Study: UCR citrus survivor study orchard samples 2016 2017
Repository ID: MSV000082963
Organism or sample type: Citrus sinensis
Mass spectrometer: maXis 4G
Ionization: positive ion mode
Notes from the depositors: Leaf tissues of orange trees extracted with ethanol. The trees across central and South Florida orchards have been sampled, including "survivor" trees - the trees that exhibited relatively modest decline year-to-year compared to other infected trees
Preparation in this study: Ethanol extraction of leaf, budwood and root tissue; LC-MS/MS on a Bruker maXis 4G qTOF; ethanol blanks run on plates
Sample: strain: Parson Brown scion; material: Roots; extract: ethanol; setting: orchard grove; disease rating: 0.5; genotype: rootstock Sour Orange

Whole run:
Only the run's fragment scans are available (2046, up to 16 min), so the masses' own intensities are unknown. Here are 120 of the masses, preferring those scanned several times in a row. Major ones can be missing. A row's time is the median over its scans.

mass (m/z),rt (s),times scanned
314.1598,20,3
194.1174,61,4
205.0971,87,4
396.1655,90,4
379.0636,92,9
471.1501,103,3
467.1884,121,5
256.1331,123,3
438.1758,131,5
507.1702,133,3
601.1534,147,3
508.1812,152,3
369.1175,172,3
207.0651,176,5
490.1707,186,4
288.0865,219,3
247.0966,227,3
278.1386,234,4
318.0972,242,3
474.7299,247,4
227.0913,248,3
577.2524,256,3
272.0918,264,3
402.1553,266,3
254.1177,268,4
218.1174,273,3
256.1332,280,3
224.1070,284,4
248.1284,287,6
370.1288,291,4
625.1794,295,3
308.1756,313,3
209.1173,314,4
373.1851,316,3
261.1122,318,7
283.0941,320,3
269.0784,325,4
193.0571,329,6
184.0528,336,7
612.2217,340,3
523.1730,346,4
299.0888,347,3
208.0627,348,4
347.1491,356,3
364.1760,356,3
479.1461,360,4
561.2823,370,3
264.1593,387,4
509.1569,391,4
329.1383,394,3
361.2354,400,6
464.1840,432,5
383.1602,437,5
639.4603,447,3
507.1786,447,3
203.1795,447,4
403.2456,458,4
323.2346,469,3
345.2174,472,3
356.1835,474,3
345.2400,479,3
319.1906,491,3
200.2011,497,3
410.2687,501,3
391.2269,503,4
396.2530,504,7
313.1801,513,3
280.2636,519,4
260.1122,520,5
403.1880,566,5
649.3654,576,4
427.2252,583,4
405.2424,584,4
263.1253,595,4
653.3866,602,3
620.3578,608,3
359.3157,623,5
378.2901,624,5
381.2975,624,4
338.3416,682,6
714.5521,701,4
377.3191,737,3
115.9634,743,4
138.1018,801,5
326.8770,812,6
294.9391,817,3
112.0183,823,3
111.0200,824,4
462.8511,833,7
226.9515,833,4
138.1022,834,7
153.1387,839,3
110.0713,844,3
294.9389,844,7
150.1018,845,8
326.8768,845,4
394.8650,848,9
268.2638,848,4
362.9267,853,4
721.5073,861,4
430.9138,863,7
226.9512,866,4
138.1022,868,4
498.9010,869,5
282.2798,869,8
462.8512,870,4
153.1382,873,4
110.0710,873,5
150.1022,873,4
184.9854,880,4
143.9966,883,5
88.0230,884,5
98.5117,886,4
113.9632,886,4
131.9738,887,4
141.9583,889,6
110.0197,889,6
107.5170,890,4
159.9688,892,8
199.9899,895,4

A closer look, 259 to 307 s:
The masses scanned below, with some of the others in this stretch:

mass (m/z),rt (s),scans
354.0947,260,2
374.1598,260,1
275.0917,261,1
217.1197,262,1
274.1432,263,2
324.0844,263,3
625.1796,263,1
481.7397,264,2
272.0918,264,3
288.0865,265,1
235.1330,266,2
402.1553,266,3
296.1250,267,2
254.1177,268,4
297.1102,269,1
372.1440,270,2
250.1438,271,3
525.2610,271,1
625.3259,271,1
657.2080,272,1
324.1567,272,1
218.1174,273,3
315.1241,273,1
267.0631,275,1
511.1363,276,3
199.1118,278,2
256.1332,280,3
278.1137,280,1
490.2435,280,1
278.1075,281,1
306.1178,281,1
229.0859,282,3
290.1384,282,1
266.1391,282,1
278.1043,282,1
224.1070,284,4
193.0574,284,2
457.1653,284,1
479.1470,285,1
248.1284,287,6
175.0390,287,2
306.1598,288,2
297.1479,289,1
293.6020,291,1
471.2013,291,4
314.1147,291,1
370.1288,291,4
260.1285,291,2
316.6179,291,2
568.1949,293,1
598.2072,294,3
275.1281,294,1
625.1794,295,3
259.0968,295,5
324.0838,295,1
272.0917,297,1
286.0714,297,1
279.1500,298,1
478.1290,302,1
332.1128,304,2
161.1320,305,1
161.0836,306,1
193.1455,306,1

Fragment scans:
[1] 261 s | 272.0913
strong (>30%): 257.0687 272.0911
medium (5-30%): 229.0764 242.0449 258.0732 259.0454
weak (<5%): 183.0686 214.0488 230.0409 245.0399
C15H14NO4+; most likely C15H13NO4 as [M+H]+. No structure assigned. Estimated probability 0.95.
Assigned peaks:
  214.0488 C12H8NO3+ loss of C3H6O
  242.0449 C13H8NO4+ loss of C2H6
  272.0911 C15H14NO4+ (precursor)

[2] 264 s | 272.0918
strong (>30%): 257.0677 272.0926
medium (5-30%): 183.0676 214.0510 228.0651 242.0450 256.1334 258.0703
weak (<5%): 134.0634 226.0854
C15H14NO4+; most likely C15H13NO4 as [M+H]+. No structure assigned. Estimated probability 0.94.
Assigned peaks:
  214.0510 C12H8NO3+ loss of C3H6O
  226.0854 C14H12NO2+ loss of CH2O2
  228.0651 C13H10NO3+ loss of C2H4O
  242.0450 C13H8NO4+ loss of C2H6
  272.0926 C15H14NO4+ (precursor)

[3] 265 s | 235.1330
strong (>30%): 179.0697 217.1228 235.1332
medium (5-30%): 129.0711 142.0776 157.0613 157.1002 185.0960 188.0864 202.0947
Composition C14H19O3+; not identified further. Estimated probability 0.99.
Assigned peaks:
  129.0711 C10H9+
  157.1002 C12H13+ loss of C2H6O3
  179.0697 C10H11O3+ loss of C4H8
  185.0960 C13H13O+
  217.1228 C14H17O2+ loss of H2O
  235.1332 C14H19O3+ (precursor)
Chance of each structure for C14H18O3 [M+H]+:
  Stiripentol, CC(C)(C)C(O)C=Cc1ccc2c(c1)OCO2: 10%
  not listed: 90%

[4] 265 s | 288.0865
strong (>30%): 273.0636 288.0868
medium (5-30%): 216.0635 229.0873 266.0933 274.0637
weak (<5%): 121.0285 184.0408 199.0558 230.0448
C15H14NO5+; most likely C15H13NO5 as [M+H]+. No structure assigned. Estimated probability 0.94.
Assigned peaks:
  121.0285 C7H5O2+
  216.0635 C12H10NO3+ loss of C3H4O2
  229.0873 C14H13O3+ loss of CHNO2
  288.0868 C15H14NO5+ (precursor)

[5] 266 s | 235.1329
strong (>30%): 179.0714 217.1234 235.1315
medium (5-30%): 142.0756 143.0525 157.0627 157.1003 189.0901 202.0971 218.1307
Composition C14H19O3+; not identified further. Estimated probability 0.99.
Assigned peaks:
  157.1003 C12H13+ loss of C2H6O3
  179.0714 C10H11O3+ loss of C4H8
  189.0901 C12H13O2+ loss of C2H6O
  217.1234 C14H17O2+ loss of H2O
  235.1315 C14H19O3+ (precursor)
Chance of each structure for C14H18O3 [M+H]+:
  Stiripentol, CC(C)(C)C(O)C=Cc1ccc2c(c1)OCO2: 19%
  5-hydroxy-2,2-dimethyl-7-propyl-3H-chromen-4-one, CCCc1cc(O)c2c(c1)OC(C)(C)CC2=O: 6%
  not listed: 75%

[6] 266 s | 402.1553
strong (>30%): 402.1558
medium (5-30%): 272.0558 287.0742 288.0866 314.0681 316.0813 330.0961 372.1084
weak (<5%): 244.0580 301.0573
C21H24NO7+; most likely C21H23NO7 as [M+H]+. No structure assigned. Estimated probability 0.96. Likely class: Quinolines and derivatives.
Assigned peaks:
  272.0558 C14H10NO5+
  288.0866 C15H14NO5+
  314.0681 C16H12NO6+ loss of C5H12O
  316.0813 C16H14NO6+ loss of C5H10O
  330.0961 C17H16NO6+ loss of C4H8O
  372.1084 C19H18NO7+ loss of C2H6
  402.1558 C21H24NO7+ (precursor)

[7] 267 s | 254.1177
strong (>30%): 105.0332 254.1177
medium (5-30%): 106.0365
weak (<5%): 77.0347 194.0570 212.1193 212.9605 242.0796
Composition C16H16NO2+; not identified further. Estimated probability 0.98.
Assigned peaks:
  105.0332 C7H5O+
  254.1177 C16H16NO2+ (precursor)

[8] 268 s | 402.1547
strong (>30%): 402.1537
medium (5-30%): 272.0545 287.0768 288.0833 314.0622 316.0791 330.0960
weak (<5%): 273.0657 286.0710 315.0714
C21H24NO7+; most likely C21H23NO7 as [M+H]+. No structure assigned. Estimated probability 0.95. Likely class: Quinolines and derivatives.
Assigned peaks:
  272.0545 C14H10NO5+
  286.0710 C15H12NO5+
  316.0791 C16H14NO6+ loss of C5H10O
  330.0960 C17H16NO6+ loss of C4H8O
  402.1537 C21H24NO7+ (precursor)

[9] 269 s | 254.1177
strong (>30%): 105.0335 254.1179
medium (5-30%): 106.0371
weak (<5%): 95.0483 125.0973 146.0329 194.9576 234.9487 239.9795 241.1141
Composition C16H16NO2+; not identified further. Estimated probability 0.98.
Assigned peaks:
  105.0335 C7H5O+
  254.1179 C16H16NO2+ (precursor)

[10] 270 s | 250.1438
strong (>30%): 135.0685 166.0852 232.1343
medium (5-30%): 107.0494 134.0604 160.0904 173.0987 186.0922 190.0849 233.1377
Composition C14H20NO3+; not identified further. Estimated probability 1.00. Likely class: Phenol ethers.
Assigned peaks:
  107.0494 C7H7O+
  134.0604 C8H8NO+
  166.0852 C9H12NO2+ loss of C5H8O
  186.0922 C12H12NO+
  190.0849 C11H12NO2+ loss of C3H8O
  232.1343 C14H18NO2+ loss of H2O

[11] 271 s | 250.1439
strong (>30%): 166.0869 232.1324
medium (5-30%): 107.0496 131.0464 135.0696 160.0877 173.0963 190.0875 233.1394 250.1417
Composition C14H20NO3+; not identified further. Estimated probability 1.00. Likely class: Phenol ethers.
Assigned peaks:
  107.0496 C7H7O+
  166.0869 C9H12NO2+ loss of C5H8O
  173.0963 C12H13O+ loss of C2H7NO2
  190.0875 C11H12NO2+ loss of C3H8O
  232.1324 C14H18NO2+ loss of H2O
  250.1417 C14H20NO3+ (precursor)

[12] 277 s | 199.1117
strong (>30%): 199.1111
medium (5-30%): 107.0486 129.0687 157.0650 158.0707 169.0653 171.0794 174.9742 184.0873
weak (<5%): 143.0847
Composition C14H15O+; not identified further. Estimated probability 1.00.
Assigned peaks:
  107.0486 C7H7O+ loss of C7H8
  129.0687 C10H9+ loss of C4H6O
  143.0847 C11H11+ loss of C3H4O
  157.0650 C11H9O+ loss of C3H6
  169.0653 C12H9O+ loss of C2H6
  171.0794 C12H11O+ loss of C2H4
  199.1111 C14H15O+ (precursor)

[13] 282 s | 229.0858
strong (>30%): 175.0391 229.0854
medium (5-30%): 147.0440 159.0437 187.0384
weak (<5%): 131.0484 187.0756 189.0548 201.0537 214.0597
Composition C14H13O3+; not identified further. Estimated probability 1.00.
Assigned peaks:
  131.0484 C9H7O+ loss of C5H6O2
  147.0440 C9H7O2+ loss of C5H6O
  159.0437 C10H7O2+ loss of C4H6O
  175.0391 C10H7O3+ loss of C4H6
  187.0384 C11H7O3+ loss of C3H6
  187.0756 C12H11O2+ loss of C2H2O
  189.0548 C11H9O3+ loss of C3H4
  201.0537 C12H9O3+ loss of C2H4
  229.0854 C14H13O3+ (precursor)

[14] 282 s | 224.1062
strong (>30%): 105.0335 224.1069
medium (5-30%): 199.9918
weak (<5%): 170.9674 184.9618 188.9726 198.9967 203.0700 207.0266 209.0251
Composition C15H14NO+; not identified further. This scan alone may not settle the call. Estimated probability 0.98.
Assigned peaks:
  105.0335 C7H5O+
  224.1069 C15H14NO+ (precursor)

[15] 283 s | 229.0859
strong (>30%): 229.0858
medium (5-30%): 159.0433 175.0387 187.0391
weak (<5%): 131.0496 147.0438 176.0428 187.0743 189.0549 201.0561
Composition C14H13O3+; not identified further. Estimated probability 1.00.
Assigned peaks:
  131.0496 C9H7O+ loss of C5H6O2
  147.0438 C9H7O2+ loss of C5H6O
  159.0433 C10H7O2+ loss of C4H6O
  175.0387 C10H7O3+ loss of C4H6
  187.0391 C11H7O3+ loss of C3H6
  187.0743 C12H11O2+ loss of C2H2O
  189.0549 C11H9O3+ loss of C3H4
  201.0561 C12H9O3+ loss of C2H4
  229.0858 C14H13O3+ (precursor)

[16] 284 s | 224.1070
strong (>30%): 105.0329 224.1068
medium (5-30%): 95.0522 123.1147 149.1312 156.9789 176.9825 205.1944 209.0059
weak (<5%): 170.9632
Composition C15H14NO+; not identified further. This scan alone may not settle the call. Estimated probability 0.98.
Assigned peaks:
  105.0329 C7H5O+
  224.1068 C15H14NO+ (precursor)

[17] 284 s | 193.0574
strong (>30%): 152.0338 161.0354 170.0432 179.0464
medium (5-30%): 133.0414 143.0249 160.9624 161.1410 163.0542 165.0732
Probably not a sample metabolite as such: calcium adduct ion, CaC6H17O2S+. Estimated probability 0.60.

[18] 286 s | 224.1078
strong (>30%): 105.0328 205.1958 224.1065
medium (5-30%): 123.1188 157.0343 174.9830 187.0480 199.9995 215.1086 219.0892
Composition C15H14NO+; not identified further. This scan alone may not settle the call.

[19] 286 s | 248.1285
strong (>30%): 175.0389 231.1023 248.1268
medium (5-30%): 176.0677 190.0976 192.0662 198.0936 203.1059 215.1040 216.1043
Composition C14H18NO3+; not identified further.

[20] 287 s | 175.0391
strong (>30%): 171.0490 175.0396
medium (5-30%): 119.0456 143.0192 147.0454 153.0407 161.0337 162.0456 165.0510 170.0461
Composition C10H7O3+; not identified further. This scan alone may not settle the call.

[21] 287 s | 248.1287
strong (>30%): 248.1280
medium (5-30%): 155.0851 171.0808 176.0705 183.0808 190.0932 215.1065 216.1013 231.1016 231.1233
C14H18NO3+; most likely C14H17NO3 as [M+H]+. No structure assigned. This scan alone may not settle the call. Estimated probability 0.86.
Assigned peaks:
  155.0851 C12H11+ loss of C2H7NO3
  171.0808 C12H11O+ loss of C2H7NO2
  176.0705 C10H10NO2+ loss of C4H8O
  183.0808 C13H11O+
  216.1013 C13H14NO2+ loss of CH4O
  231.1016 C14H15O3+ loss of NH3
  248.1280 C14H18NO3+ (precursor)

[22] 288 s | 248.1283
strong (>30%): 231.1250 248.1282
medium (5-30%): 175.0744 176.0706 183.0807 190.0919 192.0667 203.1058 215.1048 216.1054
C14H18NO3+; most likely C14H17NO3 as [M+H]+. No structure assigned. Estimated probability 0.90.
Assigned peaks:
  175.0744 C11H11O2+ loss of C3H7NO
  176.0706 C10H10NO2+ loss of C4H8O
  183.0807 C13H11O+
  192.0667 C10H10NO3+ loss of C4H8
  203.1058 C13H15O2+ loss of CH3NO
  248.1282 C14H18NO3+ (precursor)

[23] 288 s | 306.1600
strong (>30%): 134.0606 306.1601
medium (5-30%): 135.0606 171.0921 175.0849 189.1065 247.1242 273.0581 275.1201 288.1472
C19H20N3O+; most likely C19H19N3O as [M+H]+. No structure assigned. This scan alone may not settle the call. Estimated probability 0.74.
Assigned peaks:
  134.0606 C8H8NO+
  171.0921 C11H11N2+
  175.0849 C10H11N2O+
  247.1242 C17H15N2+ loss of C2H5NO
  288.1472 C19H18N3+ loss of H2O
  306.1601 C19H20N3O+ (precursor)
Chance of each structure for C19H19N3O [M+H]+:
  Goshuyuamide I, CNc1ccccc1C(=O)N1CCc2c([nH]c3ccccc23)C1: 15%
  CN1c2ccccc2C(=O)N2CCC3c4ccccc4NC3C21: 4%
  not listed: 81%

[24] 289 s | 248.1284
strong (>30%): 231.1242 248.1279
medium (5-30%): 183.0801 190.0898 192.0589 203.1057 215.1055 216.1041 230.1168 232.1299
Best ion formula, uncertain: C14H18NO3+. Estimated probability 0.87.
Assigned peaks:
  183.0801 C13H11O+
  203.1057 C13H15O2+ loss of CH3NO
  230.1168 C14H16NO2+ loss of H2O
  248.1279 C14H18NO3+ (precursor)

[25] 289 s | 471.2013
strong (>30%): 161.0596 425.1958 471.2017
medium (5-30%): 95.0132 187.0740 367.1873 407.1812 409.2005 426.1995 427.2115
Tentative: Limonin (C26H30O8, [M+H]+), CC1(C)OC2CC(=O)OCC23C1CC(=O)C1(C)C3CCC2(C)C(c3ccoc3)OC(=O)C3OC321, or a close isomer. (Lipids and lipid-like molecules / Prenol lipids).
Assigned peaks:
  95.0132 C5H3O2+
  161.0596 C10H9O2+
  187.0740 C12H11O2+
  367.1873 C23H27O4+
  407.1812 C25H27O5+ loss of CH2O2 + H2O
  409.2005 C25H29O5+ loss of CH2O3
  425.1958 C25H29O6+ loss of CH2O2
  427.2115 C25H31O6+ loss of CO2
  471.2017 C26H31O8+ (precursor)

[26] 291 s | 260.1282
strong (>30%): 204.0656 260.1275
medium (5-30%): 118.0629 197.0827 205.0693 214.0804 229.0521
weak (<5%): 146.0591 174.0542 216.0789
C15H18NO3+; most likely C15H17NO3 as [M+H]+. No structure assigned. Estimated probability 0.88.
Assigned peaks:
  146.0591 C9H8NO+
  174.0542 C10H8NO2+ loss of C5H10O
  204.0656 C11H10NO3+ loss of C4H8
  260.1275 C15H18NO3+ (precursor)

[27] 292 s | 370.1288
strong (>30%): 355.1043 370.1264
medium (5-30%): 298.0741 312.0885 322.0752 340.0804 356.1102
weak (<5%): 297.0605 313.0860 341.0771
Best ion formula, uncertain: C20H20NO6+. Estimated probability 0.60.
Assigned peaks:
  312.0885 C17H14NO5+ loss of C3H6O
  340.0804 C18H14NO6+ loss of C2H6
  370.1264 C20H20NO6+ (precursor)

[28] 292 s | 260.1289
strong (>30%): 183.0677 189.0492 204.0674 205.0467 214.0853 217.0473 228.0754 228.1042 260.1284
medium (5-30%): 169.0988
Best ion formula, uncertain: C15H18NO3+.

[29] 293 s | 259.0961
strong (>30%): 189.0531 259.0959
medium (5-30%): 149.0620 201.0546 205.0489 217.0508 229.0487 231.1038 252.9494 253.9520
C15H15O4+; most likely C15H14O4 as [M+H]+. No structure assigned.

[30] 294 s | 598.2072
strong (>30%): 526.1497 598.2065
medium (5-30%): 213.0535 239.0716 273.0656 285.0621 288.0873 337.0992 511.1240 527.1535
Best ion formula, uncertain: C34H32NO9+. Estimated probability 0.51.
Assigned peaks:
  213.0535 C13H9O3+
  239.0716 C15H11O3+
  288.0873 C15H14NO5+
  526.1497 C30H24NO8+ loss of C4H8O
  598.2065 C34H32NO9+ (precursor)

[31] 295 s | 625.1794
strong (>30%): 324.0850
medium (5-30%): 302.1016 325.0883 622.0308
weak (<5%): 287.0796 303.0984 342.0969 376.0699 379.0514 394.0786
Composition C32H30N2NaO10+; not identified further. Estimated probability 0.98. Likely class: Quinolines and derivatives.

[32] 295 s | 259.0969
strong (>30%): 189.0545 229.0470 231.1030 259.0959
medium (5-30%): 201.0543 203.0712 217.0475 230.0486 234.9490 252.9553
Composition C15H15O4+; not identified further.

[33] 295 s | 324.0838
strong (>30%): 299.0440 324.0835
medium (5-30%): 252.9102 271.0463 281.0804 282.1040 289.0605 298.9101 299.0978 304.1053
Composition C16H15NNaO5+; not identified further. This ion alone may not settle the call. Some main peaks are unassigned, so the spectrum may be mixed.

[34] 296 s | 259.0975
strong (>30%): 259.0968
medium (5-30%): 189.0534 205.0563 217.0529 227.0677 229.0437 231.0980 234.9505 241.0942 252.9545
Best ion formula, uncertain: C15H15O4+.

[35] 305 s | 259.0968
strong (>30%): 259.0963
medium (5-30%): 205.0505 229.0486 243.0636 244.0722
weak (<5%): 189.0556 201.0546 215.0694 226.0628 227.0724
C15H15O4+; most likely C15H14O4 as [M+H]+. No structure assigned. Estimated probability 0.92.
Assigned peaks:
  189.0556 C11H9O3+ loss of C4H6O
  201.0546 C12H9O3+ loss of C3H6O
  205.0505 C11H9O4+ loss of C4H6
  215.0694 C13H11O3+ loss of C2H4O
  229.0486 C13H9O4+ loss of C2H6
  243.0636 C14H11O4+ loss of CH4
  259.0963 C15H15O4+ (precursor)

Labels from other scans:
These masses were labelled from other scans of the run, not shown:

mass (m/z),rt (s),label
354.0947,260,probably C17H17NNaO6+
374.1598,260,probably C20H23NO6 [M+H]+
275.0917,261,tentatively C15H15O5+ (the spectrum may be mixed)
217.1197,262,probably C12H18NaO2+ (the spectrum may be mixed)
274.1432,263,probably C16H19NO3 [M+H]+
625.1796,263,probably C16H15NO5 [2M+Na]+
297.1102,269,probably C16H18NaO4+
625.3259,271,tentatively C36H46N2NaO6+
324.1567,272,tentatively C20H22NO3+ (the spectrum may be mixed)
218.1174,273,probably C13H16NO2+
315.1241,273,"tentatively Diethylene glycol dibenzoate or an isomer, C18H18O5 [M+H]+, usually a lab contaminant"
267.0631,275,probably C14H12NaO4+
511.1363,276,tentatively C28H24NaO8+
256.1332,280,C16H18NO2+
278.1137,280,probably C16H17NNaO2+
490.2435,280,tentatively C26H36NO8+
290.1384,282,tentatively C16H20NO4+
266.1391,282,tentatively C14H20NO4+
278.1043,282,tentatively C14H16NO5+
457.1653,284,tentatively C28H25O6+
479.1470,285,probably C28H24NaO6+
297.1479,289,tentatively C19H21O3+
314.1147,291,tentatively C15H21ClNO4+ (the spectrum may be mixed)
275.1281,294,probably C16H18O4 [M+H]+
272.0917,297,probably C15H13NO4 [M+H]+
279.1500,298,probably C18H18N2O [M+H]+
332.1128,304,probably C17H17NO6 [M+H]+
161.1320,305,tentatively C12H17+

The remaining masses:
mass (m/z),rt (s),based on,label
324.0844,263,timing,probably [M+Na]+ of the molecule that gives 625.1796 (C16H15NO5)
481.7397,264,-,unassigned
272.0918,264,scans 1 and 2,probably C15H13NO4 [M+H]+
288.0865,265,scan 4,probably C15H13NO5 [M+H]+
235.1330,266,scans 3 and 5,C14H19O3+
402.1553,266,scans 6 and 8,probably C21H23NO7 [M+H]+
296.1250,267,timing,probably [M+Na]+ of the molecule that gives 274.1432 (C16H19NO3)
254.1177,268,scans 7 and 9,C16H16NO2+
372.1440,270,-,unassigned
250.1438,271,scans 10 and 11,C14H20NO3+
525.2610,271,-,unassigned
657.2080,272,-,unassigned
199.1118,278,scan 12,C14H15O+
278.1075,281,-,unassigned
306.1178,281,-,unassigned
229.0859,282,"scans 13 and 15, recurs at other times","C14H13O3+ (perhaps background, or a peak's tail)"
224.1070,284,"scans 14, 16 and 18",probably C15H14NO+
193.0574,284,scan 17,probably a calcium adduct ion
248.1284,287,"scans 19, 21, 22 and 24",probably C14H17NO3 [M+H]+
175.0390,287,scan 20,probably C10H7O3+
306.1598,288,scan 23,probably C19H19N3O [M+H]+
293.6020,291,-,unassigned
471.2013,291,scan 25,"tentatively Limonin or an isomer, C26H30O8 [M+H]+"
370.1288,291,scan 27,tentatively C20H20NO6+
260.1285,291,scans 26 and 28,probably C15H17NO3 [M+H]+
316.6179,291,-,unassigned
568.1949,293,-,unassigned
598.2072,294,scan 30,tentatively C34H32NO9+
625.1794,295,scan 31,C32H30N2NaO10+
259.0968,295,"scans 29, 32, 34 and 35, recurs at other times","probably C15H14O4 [M+H]+ (perhaps background, or a peak's tail)"
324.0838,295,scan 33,probably C16H15NNaO5+ (the spectrum may be mixed)
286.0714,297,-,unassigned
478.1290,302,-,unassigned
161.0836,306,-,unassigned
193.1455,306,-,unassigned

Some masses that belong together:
- At 263 s, 2 masses probably come from one molecule, C16H19NO3: 274.1432 [M+H]+ and 296.1250 [M+Na]+.
- At 263 s, 2 masses probably come from one molecule, C16H15NO5: 625.1796 [2M+Na]+ and 324.0844 [M+Na]+.